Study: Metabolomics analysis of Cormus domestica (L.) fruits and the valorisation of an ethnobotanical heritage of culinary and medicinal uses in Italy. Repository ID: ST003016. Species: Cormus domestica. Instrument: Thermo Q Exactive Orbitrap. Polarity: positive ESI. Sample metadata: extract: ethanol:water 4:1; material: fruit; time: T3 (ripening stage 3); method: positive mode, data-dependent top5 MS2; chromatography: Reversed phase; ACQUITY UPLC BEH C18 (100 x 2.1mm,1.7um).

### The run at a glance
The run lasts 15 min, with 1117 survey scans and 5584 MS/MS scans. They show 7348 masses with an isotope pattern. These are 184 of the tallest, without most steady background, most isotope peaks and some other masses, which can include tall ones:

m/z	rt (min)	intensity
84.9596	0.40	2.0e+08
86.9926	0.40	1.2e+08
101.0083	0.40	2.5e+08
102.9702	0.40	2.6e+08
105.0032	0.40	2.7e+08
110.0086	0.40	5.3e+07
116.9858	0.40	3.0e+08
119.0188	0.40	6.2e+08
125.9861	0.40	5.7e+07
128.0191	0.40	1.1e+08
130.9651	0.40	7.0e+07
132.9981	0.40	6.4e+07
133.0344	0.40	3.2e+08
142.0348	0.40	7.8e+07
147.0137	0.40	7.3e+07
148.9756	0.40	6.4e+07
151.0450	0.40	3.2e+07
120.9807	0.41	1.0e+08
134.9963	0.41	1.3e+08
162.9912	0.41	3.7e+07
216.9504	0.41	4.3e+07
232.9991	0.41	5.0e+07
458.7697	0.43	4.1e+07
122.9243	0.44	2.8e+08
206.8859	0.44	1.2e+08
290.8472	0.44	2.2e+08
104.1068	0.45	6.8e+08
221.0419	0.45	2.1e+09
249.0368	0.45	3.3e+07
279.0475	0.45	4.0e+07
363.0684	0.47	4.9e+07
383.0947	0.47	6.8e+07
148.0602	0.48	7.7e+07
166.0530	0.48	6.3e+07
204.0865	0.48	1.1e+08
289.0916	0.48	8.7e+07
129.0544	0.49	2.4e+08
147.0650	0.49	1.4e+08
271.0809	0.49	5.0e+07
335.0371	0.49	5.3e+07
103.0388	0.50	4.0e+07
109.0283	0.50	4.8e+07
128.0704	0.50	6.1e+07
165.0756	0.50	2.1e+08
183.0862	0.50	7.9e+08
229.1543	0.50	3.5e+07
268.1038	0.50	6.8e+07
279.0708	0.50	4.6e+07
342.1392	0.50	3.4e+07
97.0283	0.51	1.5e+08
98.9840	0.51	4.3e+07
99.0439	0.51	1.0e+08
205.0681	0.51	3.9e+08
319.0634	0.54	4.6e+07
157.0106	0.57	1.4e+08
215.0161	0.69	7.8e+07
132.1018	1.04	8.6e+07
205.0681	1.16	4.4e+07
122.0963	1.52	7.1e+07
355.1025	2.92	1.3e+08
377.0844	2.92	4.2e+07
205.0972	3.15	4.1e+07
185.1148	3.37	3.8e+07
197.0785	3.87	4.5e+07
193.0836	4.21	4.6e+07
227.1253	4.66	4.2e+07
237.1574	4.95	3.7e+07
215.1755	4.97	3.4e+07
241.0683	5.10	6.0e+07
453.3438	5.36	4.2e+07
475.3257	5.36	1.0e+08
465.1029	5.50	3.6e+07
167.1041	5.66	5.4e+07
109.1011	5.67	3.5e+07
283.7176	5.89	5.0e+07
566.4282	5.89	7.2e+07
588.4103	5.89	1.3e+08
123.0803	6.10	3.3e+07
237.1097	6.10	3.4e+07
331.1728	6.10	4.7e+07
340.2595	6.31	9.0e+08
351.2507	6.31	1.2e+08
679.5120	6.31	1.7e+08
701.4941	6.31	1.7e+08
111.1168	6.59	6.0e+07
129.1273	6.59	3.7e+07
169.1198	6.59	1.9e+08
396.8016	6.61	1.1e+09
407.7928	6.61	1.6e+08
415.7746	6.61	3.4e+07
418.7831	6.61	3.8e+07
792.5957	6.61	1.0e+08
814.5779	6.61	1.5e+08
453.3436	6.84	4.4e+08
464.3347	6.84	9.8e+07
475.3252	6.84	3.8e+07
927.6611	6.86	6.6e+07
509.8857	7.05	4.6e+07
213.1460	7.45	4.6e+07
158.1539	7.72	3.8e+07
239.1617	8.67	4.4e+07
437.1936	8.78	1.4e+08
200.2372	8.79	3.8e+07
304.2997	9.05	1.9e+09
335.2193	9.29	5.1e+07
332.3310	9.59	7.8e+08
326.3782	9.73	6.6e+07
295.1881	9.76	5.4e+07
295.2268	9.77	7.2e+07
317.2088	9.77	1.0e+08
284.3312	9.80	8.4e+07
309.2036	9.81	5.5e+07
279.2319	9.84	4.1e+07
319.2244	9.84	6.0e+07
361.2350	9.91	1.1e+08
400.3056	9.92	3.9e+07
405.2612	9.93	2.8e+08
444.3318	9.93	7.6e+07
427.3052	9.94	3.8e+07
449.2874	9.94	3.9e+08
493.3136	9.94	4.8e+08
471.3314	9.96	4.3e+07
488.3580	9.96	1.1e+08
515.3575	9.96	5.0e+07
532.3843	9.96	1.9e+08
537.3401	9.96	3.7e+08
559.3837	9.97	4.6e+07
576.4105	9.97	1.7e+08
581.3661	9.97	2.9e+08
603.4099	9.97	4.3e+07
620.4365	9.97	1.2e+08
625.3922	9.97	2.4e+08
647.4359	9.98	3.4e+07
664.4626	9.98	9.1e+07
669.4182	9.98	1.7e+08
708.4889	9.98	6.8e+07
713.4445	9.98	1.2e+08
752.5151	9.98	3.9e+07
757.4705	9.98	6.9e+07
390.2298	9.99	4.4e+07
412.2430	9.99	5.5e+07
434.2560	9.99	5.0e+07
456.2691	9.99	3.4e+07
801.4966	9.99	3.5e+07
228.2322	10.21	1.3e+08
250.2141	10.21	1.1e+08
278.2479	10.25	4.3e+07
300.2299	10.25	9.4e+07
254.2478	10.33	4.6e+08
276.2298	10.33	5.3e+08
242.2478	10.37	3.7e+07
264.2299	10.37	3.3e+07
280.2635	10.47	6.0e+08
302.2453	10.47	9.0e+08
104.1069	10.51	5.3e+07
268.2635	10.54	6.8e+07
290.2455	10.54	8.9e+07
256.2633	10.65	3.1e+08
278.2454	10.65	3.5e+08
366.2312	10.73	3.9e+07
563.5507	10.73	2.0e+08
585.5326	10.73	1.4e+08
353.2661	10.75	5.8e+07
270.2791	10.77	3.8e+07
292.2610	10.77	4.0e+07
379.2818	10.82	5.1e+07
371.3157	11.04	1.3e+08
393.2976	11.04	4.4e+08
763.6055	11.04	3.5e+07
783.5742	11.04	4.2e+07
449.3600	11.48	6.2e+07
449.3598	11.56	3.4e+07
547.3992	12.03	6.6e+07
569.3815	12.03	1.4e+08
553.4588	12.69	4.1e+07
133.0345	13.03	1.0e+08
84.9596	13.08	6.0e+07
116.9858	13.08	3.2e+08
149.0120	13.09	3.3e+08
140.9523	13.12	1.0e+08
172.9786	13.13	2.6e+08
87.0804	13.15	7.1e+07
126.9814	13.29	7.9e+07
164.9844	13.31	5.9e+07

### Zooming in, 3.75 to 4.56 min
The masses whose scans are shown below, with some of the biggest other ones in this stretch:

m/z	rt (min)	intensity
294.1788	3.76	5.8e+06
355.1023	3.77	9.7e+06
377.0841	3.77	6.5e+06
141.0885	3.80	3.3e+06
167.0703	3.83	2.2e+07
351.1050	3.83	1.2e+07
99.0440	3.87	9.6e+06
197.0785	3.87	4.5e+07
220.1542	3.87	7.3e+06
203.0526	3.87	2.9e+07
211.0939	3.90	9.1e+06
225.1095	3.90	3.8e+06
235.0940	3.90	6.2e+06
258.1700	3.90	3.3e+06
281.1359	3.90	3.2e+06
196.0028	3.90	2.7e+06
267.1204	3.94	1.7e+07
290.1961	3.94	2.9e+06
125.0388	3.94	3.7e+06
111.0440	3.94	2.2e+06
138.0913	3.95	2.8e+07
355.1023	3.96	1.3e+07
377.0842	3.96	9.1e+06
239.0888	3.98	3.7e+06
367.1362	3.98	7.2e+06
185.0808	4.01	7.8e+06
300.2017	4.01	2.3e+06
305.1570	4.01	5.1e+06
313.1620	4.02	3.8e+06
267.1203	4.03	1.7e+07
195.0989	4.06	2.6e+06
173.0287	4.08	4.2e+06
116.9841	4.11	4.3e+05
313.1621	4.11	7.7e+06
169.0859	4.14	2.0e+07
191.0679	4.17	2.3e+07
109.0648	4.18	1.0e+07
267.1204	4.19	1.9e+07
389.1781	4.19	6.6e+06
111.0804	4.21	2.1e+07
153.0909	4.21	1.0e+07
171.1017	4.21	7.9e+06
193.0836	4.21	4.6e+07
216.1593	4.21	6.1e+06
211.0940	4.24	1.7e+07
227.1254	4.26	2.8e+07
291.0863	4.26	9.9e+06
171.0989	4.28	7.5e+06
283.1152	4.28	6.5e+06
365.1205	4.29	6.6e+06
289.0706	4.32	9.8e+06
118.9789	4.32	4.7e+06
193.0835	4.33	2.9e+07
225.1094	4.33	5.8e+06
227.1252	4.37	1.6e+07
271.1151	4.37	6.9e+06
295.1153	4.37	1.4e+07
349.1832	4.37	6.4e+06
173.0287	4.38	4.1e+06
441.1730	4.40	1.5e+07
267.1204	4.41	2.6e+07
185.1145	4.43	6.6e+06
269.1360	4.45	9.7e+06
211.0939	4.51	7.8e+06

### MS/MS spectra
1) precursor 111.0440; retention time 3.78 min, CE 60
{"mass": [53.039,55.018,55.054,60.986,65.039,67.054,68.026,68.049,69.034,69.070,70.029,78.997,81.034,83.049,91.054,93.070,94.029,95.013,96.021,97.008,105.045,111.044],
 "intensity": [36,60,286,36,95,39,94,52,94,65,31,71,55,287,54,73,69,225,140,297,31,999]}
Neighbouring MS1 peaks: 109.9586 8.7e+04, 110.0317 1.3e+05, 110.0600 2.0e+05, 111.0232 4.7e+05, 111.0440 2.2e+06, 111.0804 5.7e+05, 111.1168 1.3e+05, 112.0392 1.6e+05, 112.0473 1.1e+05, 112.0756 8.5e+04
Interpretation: Likely formula C6H6O2 ([M+H]+, ion C6H7O2+). (p = 0.85).
Assigned peaks:
53.039 C4H5+ (loss of C2H2O2)
55.018 C3H3O+ (loss of C3H4O)
55.054 C4H7+ (loss of C2O2)
65.039 C5H5+ (loss of CH2O2)
67.054 C5H7+ (loss of CO2)
69.034 C4H5O+ (loss of C2H2O)
81.034 C5H5O+ (loss of CH2O)
83.049 C5H7O+ (loss of CO)
95.013 C5H3O2+ (loss of CH4)
96.021 C5H4O2+•
111.044 C6H7O2+ precursor
Chance of each structure for C6H6O2 [M+H]+:
2-Acetylfuran, CC(=O)c1ccco1 (0.06)
Hydroquinone, Oc1ccc(O)cc1 (0.06)
Resorcinol, Oc1cccc(O)c1 (0.06)
Catechol, Oc1ccccc1O (0.04)
other (0.78)

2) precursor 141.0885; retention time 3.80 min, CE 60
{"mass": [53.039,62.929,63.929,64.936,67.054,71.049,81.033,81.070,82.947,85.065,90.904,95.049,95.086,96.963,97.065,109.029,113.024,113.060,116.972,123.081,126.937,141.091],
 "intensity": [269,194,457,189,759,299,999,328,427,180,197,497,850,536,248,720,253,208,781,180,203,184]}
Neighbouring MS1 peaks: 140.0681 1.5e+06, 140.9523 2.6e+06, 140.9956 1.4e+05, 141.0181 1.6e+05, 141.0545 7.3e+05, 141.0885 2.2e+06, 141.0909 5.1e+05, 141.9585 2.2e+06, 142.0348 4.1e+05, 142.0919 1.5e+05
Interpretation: Best ion formula, uncertain: C8H13O2+. (p = 0.87) The spectrum may be mixed.
Assigned peaks:
53.039 C4H5+ (loss of C4H8O2)
67.054 C5H7+ (loss of C3H6O2)
71.049 C4H7O+ (loss of C4H6O)
81.033 C5H5O+ (loss of C3H8O)
81.070 C6H9+ (loss of C2H4O2)
85.065 C5H9O+ (loss of C3H4O)
95.049 C6H7O+ (loss of C2H6O)
95.086 C7H11+ (loss of CH2O2)
97.065 C6H9O+ (loss of C2H4O)
113.060 C6H9O2+ (loss of C2H4)
123.081 C8H11O+ (loss of H2O)
141.091 C8H13O2+ precursor

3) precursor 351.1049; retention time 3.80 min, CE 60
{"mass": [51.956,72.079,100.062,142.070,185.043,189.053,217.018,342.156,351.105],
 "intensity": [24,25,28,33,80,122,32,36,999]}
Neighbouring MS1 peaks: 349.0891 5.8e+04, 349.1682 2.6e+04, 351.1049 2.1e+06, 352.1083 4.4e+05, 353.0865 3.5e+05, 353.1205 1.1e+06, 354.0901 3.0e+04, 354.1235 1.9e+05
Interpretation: Best ion formula, uncertain: C15H20NaO8+. (p = 0.88).
Assigned peaks:
185.043 C6H10NaO5+
189.053 C9H10NaO3+
351.105 C15H20NaO8+ precursor

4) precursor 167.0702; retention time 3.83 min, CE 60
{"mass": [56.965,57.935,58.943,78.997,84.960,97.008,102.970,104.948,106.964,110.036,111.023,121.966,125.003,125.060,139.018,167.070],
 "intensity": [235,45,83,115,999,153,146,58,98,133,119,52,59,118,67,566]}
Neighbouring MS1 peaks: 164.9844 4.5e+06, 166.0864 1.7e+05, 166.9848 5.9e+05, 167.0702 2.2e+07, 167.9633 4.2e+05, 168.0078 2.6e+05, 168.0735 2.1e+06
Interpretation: Likely formula C9H10O3 ([M+H]+, ion C9H11O3+). Much of the strong signal is not assigned to this ion.

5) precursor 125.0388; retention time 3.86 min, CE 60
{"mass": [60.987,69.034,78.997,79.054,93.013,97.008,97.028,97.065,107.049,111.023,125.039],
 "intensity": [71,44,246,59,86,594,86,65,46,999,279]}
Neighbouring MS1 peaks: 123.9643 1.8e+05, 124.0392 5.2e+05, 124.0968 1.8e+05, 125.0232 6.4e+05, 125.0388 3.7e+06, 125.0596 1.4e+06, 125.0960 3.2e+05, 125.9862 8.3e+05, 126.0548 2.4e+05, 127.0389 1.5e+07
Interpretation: Probably not a sample metabolite as such: aluminium adduct ion, AlC2H10O4+. (p = 0.86)

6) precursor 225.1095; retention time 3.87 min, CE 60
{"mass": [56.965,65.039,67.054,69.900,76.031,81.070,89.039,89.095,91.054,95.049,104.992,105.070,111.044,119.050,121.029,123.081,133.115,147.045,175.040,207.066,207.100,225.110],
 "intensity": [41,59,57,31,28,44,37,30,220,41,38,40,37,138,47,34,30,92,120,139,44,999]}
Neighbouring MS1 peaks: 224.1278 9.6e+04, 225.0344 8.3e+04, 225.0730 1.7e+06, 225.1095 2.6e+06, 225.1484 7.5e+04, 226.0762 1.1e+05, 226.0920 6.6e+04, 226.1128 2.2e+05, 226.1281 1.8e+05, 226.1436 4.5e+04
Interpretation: Best ion formula, uncertain: C10H18NaO4+. A better scan would help confirm this. (p = 0.69).
Assigned peaks:
65.039 C5H5+
67.054 C5H7+
76.031 C6H4+•
81.070 C6H9+
89.039 C7H5+
91.054 C7H7+
95.049 C6H7O+
105.070 C8H9+
111.044 C6H7O2+
119.050 C8H7O+
123.081 C8H11O+
207.100 C10H16NaO3+ (loss of H2O)
225.110 C10H18NaO4+ precursor
Chance of each structure for C10H18O4 [M+Na]+:
Sebacic acid, O=C(O)CCCCCCCCC(=O)O (0.21)
other (0.79)

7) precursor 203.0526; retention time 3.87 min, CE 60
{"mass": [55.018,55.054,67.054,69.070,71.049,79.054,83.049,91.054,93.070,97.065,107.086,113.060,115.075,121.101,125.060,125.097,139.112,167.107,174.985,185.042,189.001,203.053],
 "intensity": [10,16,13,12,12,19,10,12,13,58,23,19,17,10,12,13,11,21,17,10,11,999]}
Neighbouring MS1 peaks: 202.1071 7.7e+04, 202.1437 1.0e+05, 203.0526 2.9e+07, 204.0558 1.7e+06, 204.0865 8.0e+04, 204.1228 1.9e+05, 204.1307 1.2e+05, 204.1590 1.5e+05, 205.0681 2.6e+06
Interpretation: Composition C6H12NaO6+; not identified further. A better scan would help confirm this. (p = 0.93).
Assigned peaks:
55.018 C3H3O+
55.054 C4H7+
67.054 C5H7+
71.049 C4H7O+
83.049 C5H7O+
185.042 C6H10NaO5+ (loss of H2O)
203.053 C6H12NaO6+ precursor

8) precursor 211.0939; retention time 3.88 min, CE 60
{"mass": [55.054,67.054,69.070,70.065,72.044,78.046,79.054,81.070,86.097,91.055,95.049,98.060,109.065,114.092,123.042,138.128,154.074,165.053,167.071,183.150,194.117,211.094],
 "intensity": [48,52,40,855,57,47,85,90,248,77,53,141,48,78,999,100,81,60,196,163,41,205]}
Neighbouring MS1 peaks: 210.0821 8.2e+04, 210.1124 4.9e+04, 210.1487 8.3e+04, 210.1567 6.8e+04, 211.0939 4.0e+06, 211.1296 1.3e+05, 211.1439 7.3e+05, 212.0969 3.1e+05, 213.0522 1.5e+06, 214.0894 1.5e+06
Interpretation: Small ions: 167.071 C9H11O3+, 81.070 C6H9+, 72.044 C3H6NO+, 70.065 C4H8N+, 67.054 C5H7+. Commonly read as 70.065 (proline immonium), though other structures fit.

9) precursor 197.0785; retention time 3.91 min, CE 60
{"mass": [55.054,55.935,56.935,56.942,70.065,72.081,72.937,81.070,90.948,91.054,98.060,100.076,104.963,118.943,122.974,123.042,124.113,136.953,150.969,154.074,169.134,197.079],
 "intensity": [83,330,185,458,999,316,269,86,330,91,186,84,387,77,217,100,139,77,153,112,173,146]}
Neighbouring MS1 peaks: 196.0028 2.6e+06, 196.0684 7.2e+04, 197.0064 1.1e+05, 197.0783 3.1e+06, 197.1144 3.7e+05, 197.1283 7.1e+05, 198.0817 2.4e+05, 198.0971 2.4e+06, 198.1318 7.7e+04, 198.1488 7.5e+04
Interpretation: Small ions: 81.070 C6H9+, 55.054 C4H7+.

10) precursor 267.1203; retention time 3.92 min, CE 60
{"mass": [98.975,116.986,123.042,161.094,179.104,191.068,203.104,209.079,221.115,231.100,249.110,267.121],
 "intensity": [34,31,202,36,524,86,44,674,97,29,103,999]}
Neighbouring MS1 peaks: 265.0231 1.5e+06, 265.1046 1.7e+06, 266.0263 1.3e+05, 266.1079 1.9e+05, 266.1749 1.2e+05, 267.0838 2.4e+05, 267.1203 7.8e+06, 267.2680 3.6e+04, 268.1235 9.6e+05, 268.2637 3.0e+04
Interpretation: Likely formula C12H20O5 ([M+Na]+, ion C12H20NaO5+). (p = 0.90).
Assigned peaks:
123.042 C5H8NaO2+
161.094 C9H14NaO+
179.104 C9H16NaO2+ (loss of C3H4O3)
191.068 C9H12NaO3+ (loss of C3H8O2)
203.104 C11H16NaO2+ (loss of CH2O2 + H2O)
209.079 C9H14NaO4+ (loss of C3H6O)
221.115 C11H18NaO3+ (loss of CH2O2)
249.110 C12H18NaO4+ (loss of H2O)
267.121 C12H20NaO5+ precursor

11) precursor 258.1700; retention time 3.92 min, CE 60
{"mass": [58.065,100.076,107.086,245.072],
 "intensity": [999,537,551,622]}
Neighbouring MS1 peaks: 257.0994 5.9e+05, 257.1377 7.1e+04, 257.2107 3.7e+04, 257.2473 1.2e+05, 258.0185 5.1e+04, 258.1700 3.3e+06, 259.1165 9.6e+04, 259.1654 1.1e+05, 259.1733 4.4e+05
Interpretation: Best ion formula, uncertain: C13H24NO4+. (p = 0.88).
Assigned peaks:
58.065 C3H8N+
100.076 C5H10NO+
107.086 C8H11+

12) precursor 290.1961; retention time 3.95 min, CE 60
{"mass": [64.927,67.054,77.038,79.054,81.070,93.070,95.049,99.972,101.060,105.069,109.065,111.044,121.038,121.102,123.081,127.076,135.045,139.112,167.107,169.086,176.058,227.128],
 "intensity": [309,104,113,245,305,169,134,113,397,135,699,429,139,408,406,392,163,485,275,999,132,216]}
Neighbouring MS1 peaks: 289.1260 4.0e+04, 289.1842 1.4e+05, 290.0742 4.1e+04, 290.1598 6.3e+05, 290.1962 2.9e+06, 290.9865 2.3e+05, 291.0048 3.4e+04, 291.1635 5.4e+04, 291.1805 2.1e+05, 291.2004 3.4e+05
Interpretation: Likely formula C14H24O5 ([M+NH4]+, ion C14H28NO5+). (p = 0.72).
Assigned peaks:
67.054 C5H7+
77.038 C6H5+
79.054 C6H7+
81.070 C6H9+
93.070 C7H9+
95.049 C6H7O+
101.060 C5H9O2+
105.069 C8H9+
109.065 C7H9O+
111.044 C6H7O2+
121.102 C9H13+
123.081 C8H11O+
127.076 C7H11O2+
135.045 C8H7O2+
139.112 C9H15O+
227.128 C12H19O4+

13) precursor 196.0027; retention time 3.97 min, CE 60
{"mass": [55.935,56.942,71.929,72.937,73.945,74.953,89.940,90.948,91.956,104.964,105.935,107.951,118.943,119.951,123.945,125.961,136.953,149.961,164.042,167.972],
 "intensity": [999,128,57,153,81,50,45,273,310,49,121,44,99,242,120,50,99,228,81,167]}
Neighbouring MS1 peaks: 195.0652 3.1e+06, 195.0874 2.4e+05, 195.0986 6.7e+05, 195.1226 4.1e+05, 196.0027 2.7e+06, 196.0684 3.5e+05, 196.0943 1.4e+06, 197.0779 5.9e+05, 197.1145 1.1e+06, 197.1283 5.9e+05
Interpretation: Reads as inorganic or metal-containing ion. (p = 0.80)

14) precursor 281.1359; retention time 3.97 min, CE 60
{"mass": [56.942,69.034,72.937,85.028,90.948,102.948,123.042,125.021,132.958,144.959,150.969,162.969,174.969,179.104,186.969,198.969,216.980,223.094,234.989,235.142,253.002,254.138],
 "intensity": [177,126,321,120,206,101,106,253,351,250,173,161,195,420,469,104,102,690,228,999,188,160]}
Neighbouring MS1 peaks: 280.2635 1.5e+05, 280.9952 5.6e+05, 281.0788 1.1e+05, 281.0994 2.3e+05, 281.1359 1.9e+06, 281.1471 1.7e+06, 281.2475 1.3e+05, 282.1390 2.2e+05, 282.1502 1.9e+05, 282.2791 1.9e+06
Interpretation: Small ions: 85.028 C4H5O2+, 69.034 C4H5O+. The spectrum may be mixed.

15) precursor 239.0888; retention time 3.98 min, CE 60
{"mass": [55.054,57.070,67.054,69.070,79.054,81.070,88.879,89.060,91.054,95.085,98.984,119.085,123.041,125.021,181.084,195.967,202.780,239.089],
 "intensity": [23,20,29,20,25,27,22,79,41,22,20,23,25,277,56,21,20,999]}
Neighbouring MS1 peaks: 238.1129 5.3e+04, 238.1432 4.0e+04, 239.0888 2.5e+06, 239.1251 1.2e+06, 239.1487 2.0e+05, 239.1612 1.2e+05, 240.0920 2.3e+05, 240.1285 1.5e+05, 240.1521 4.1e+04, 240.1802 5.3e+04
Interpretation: Likely formula C10H16O5 ([M+Na]+, ion C10H16NaO5+). (p = 0.82).
Assigned peaks:
55.054 C4H7+
57.070 C4H9+
67.054 C5H7+
69.070 C5H9+
79.054 C6H7+
81.070 C6H9+
89.060 C4H9O2+
91.054 C7H7+
95.085 C7H11+
119.085 C9H11+
123.041 C5H8NaO2+
125.021 C4H6NaO3+
181.084 C8H14NaO3+ (loss of C2H2O2)
239.089 C10H16NaO5+ precursor

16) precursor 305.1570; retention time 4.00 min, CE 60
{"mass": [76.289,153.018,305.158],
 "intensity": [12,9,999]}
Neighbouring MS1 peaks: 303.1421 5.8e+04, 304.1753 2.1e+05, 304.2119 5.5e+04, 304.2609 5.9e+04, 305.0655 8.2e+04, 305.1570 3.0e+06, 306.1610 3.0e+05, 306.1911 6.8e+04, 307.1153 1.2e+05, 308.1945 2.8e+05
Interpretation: Composition C12H26NaO7+; not identified further. Another ion of the same compound would help confirm this.

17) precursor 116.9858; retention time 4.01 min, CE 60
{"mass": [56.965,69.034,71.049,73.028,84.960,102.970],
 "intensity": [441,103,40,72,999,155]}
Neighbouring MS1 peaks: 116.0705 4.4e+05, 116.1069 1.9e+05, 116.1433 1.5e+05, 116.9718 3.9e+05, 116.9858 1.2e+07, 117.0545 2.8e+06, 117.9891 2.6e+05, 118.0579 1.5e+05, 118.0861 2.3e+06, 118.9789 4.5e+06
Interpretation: Reads as inorganic or metal-containing ion. (p = 0.80)

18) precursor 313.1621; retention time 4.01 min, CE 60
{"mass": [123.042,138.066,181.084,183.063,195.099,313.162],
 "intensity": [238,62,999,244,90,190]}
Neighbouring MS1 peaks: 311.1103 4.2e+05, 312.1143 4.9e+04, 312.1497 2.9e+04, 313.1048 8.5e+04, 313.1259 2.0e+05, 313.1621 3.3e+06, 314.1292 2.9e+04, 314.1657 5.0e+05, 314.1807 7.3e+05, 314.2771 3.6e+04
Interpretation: Likely formula C14H26O6 ([M+Na]+, ion C14H26NaO6+). (p = 0.88).
Assigned peaks:
123.042 C5H8NaO2+
181.084 C8H14NaO3+
183.063 C7H12NaO4+
195.099 C9H16NaO3+
313.162 C14H26NaO6+ precursor

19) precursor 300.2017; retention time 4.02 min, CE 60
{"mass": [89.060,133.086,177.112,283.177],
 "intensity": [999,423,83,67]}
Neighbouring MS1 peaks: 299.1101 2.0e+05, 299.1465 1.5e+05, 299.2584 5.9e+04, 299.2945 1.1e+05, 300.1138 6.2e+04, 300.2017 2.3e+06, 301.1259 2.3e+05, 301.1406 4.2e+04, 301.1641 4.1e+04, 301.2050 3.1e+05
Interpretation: [M+NH4]+ of C12H26O7: Hexaethylene glycol, OCCOCCOCCOCCOCCOCCO. (p = 0.93). Likely class: Organooxygen compounds.
Assigned peaks:
89.060 C4H9O2+ (*CCOCCO)
133.086 C6H13O3+ (*CCOCCOCCO)
Chance of each structure for C12H26O7 [M+NH4]+:
Hexaethylene glycol, OCCOCCOCCOCCOCCOCCO (0.93)
other (0.07)

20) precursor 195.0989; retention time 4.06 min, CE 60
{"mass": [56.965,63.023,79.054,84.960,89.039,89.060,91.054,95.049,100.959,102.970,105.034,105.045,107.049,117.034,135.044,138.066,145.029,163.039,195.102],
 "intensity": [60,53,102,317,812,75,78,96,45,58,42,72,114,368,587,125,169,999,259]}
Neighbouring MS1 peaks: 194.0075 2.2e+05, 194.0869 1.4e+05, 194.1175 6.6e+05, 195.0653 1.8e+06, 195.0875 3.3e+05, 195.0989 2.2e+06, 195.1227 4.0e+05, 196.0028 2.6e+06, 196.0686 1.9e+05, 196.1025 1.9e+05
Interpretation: Best ion formula, uncertain: C11H15O3+. (p = 0.83) The spectrum may be mixed.
Assigned peaks:
63.023 C5H3+
79.054 C6H7+
89.039 C7H5+
91.054 C7H7+
95.049 C6H7O+
105.034 C7H5O+ (loss of C4H10O2)
107.049 C7H7O+ (loss of C4H8O2)
117.034 C8H5O+
135.044 C8H7O2+ (loss of C3H8O)
195.102 C11H15O3+ precursor

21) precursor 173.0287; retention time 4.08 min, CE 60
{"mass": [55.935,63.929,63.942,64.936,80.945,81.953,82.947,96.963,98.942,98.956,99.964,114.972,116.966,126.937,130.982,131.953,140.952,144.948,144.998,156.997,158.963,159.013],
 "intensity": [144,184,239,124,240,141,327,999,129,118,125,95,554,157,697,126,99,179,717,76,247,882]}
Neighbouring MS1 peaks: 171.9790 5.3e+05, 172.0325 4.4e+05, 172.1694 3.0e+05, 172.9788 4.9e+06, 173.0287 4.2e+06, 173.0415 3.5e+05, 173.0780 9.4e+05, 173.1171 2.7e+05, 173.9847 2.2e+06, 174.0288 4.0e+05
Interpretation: Reads as inorganic or metal-containing ion. (p = 0.80) The spectrum may be mixed.

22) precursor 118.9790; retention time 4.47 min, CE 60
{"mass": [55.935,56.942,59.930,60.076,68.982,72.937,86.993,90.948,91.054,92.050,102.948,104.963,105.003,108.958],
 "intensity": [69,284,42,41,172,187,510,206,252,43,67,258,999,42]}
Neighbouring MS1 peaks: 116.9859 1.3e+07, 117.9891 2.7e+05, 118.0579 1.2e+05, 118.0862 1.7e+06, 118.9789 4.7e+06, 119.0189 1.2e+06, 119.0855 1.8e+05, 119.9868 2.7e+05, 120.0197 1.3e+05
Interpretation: Losses from the precursor: C2H4 to 90.948, C2H6O to 72.937.

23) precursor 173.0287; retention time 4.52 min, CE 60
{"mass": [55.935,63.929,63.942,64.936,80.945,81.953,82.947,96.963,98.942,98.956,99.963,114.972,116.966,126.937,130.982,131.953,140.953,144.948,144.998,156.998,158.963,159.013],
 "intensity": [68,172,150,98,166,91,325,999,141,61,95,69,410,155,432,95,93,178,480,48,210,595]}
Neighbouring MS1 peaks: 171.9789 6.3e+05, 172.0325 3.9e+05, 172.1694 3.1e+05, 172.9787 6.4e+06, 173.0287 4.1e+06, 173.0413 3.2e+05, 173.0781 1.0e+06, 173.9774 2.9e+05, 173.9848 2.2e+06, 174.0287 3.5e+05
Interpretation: Reads as inorganic or metal-containing ion. (p = 0.80) The spectrum may be mixed.

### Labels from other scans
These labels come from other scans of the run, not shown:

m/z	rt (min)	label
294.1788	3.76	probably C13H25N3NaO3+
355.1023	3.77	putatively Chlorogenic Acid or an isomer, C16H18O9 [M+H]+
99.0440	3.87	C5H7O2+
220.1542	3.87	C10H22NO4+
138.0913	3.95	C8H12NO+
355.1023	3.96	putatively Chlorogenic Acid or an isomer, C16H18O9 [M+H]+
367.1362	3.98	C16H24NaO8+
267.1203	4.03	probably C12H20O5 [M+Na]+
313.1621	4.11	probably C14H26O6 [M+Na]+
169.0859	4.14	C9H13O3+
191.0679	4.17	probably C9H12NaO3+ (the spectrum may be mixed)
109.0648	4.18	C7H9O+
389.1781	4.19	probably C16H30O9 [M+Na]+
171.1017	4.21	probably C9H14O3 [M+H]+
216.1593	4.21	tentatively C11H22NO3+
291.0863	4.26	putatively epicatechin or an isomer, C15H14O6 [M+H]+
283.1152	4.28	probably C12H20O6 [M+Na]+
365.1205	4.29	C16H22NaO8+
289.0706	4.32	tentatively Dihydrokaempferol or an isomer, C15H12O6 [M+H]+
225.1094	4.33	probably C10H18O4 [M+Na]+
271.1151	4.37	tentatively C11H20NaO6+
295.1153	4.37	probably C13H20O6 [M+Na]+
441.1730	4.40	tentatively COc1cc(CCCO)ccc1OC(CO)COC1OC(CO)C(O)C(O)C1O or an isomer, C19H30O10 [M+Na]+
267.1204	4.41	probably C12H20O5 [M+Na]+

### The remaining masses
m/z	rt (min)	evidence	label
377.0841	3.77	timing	probably [M+Na]+ of the molecule that gives 355.1023 (putatively Chlorogenic Acid or an isomer)
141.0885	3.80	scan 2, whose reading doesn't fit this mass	unknown
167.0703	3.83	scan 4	probably C9H10O3 [M+H]+ (the spectrum may be mixed)
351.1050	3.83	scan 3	tentatively C15H20NaO8+
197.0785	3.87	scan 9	unknown
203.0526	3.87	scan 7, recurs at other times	probably C6H12NaO6+ (perhaps background, or a peak's tail)
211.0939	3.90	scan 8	unknown
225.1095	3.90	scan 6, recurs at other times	tentatively C10H18NaO4+ (perhaps background, or a peak's tail)
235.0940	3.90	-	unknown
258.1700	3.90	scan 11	tentatively C13H24NO4+
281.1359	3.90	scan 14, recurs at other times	unknown (perhaps background, or a peak's tail)
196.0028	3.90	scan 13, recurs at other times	probably an inorganic or metal-containing ion (perhaps background, or a peak's tail)
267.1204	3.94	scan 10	probably C12H20O5 [M+Na]+
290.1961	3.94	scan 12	probably C14H24O5 [M+NH4]+
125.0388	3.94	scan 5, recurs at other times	probably an aluminium adduct ion (perhaps background, or a peak's tail)
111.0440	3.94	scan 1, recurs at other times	probably C6H6O2 [M+H]+ (perhaps background, or a peak's tail)
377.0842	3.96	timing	probably [M+Na]+ of the molecule that gives 355.1023 (putatively Chlorogenic Acid or an isomer)
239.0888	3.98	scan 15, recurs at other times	probably C10H16O5 [M+Na]+ (perhaps background, or a peak's tail)
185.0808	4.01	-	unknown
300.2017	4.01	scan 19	Hexaethylene glycol, C12H26O7 [M+NH4]+, usually a lab contaminant
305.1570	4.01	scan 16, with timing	probably [M+Na]+ of the molecule that gives 300.2017 (Hexaethylene glycol), usually a lab contaminant
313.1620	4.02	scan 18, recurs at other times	probably C14H26O6 [M+Na]+ (perhaps background, or a peak's tail)
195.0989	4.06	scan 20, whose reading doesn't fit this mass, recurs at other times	unknown (perhaps background, or a peak's tail)
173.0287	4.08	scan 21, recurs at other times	probably an inorganic or metal-containing ion (perhaps background, or a peak's tail)
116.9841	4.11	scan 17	probably an inorganic or metal-containing ion
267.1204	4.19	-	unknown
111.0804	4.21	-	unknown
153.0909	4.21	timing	probably [M+H-H2O]+ of the molecule that gives 171.1017 (C9H14O3)
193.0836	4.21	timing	probably [M+Na]+ of the molecule that gives 171.1017 (C9H14O3)
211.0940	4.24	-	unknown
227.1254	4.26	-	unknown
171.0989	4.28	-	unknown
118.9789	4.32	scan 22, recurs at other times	unknown (perhaps background, or a peak's tail)
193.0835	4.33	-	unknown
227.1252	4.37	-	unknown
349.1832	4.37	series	likely a PEG-type polymer or detergent, in a series 44.026 Da apart in neutral mass
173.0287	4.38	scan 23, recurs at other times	probably an inorganic or metal-containing ion (perhaps background, or a peak's tail)
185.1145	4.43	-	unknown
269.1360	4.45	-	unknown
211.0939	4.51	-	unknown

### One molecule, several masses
- At 3.77 min, 2 masses probably come from one molecule, putatively Chlorogenic Acid or an isomer (C16H18O9): 355.1023 [M+H]+ and 377.0841 [M+Na]+.
- At 3.96 min, 2 masses probably come from one molecule, putatively Chlorogenic Acid or an isomer (C16H18O9): 355.1023 [M+H]+ and 377.0842 [M+Na]+.
- At 4.01 min, 2 masses probably come from one molecule, Hexaethylene glycol (C12H26O7), usually a lab contaminant: 300.2017 [M+NH4]+ and 305.1570 [M+Na]+.
- At 4.21 min, 3 masses probably come from one molecule, C9H14O3: 171.1017 [M+H]+, 193.0836 [M+Na]+ and 153.0909 [M+H-H2O]+.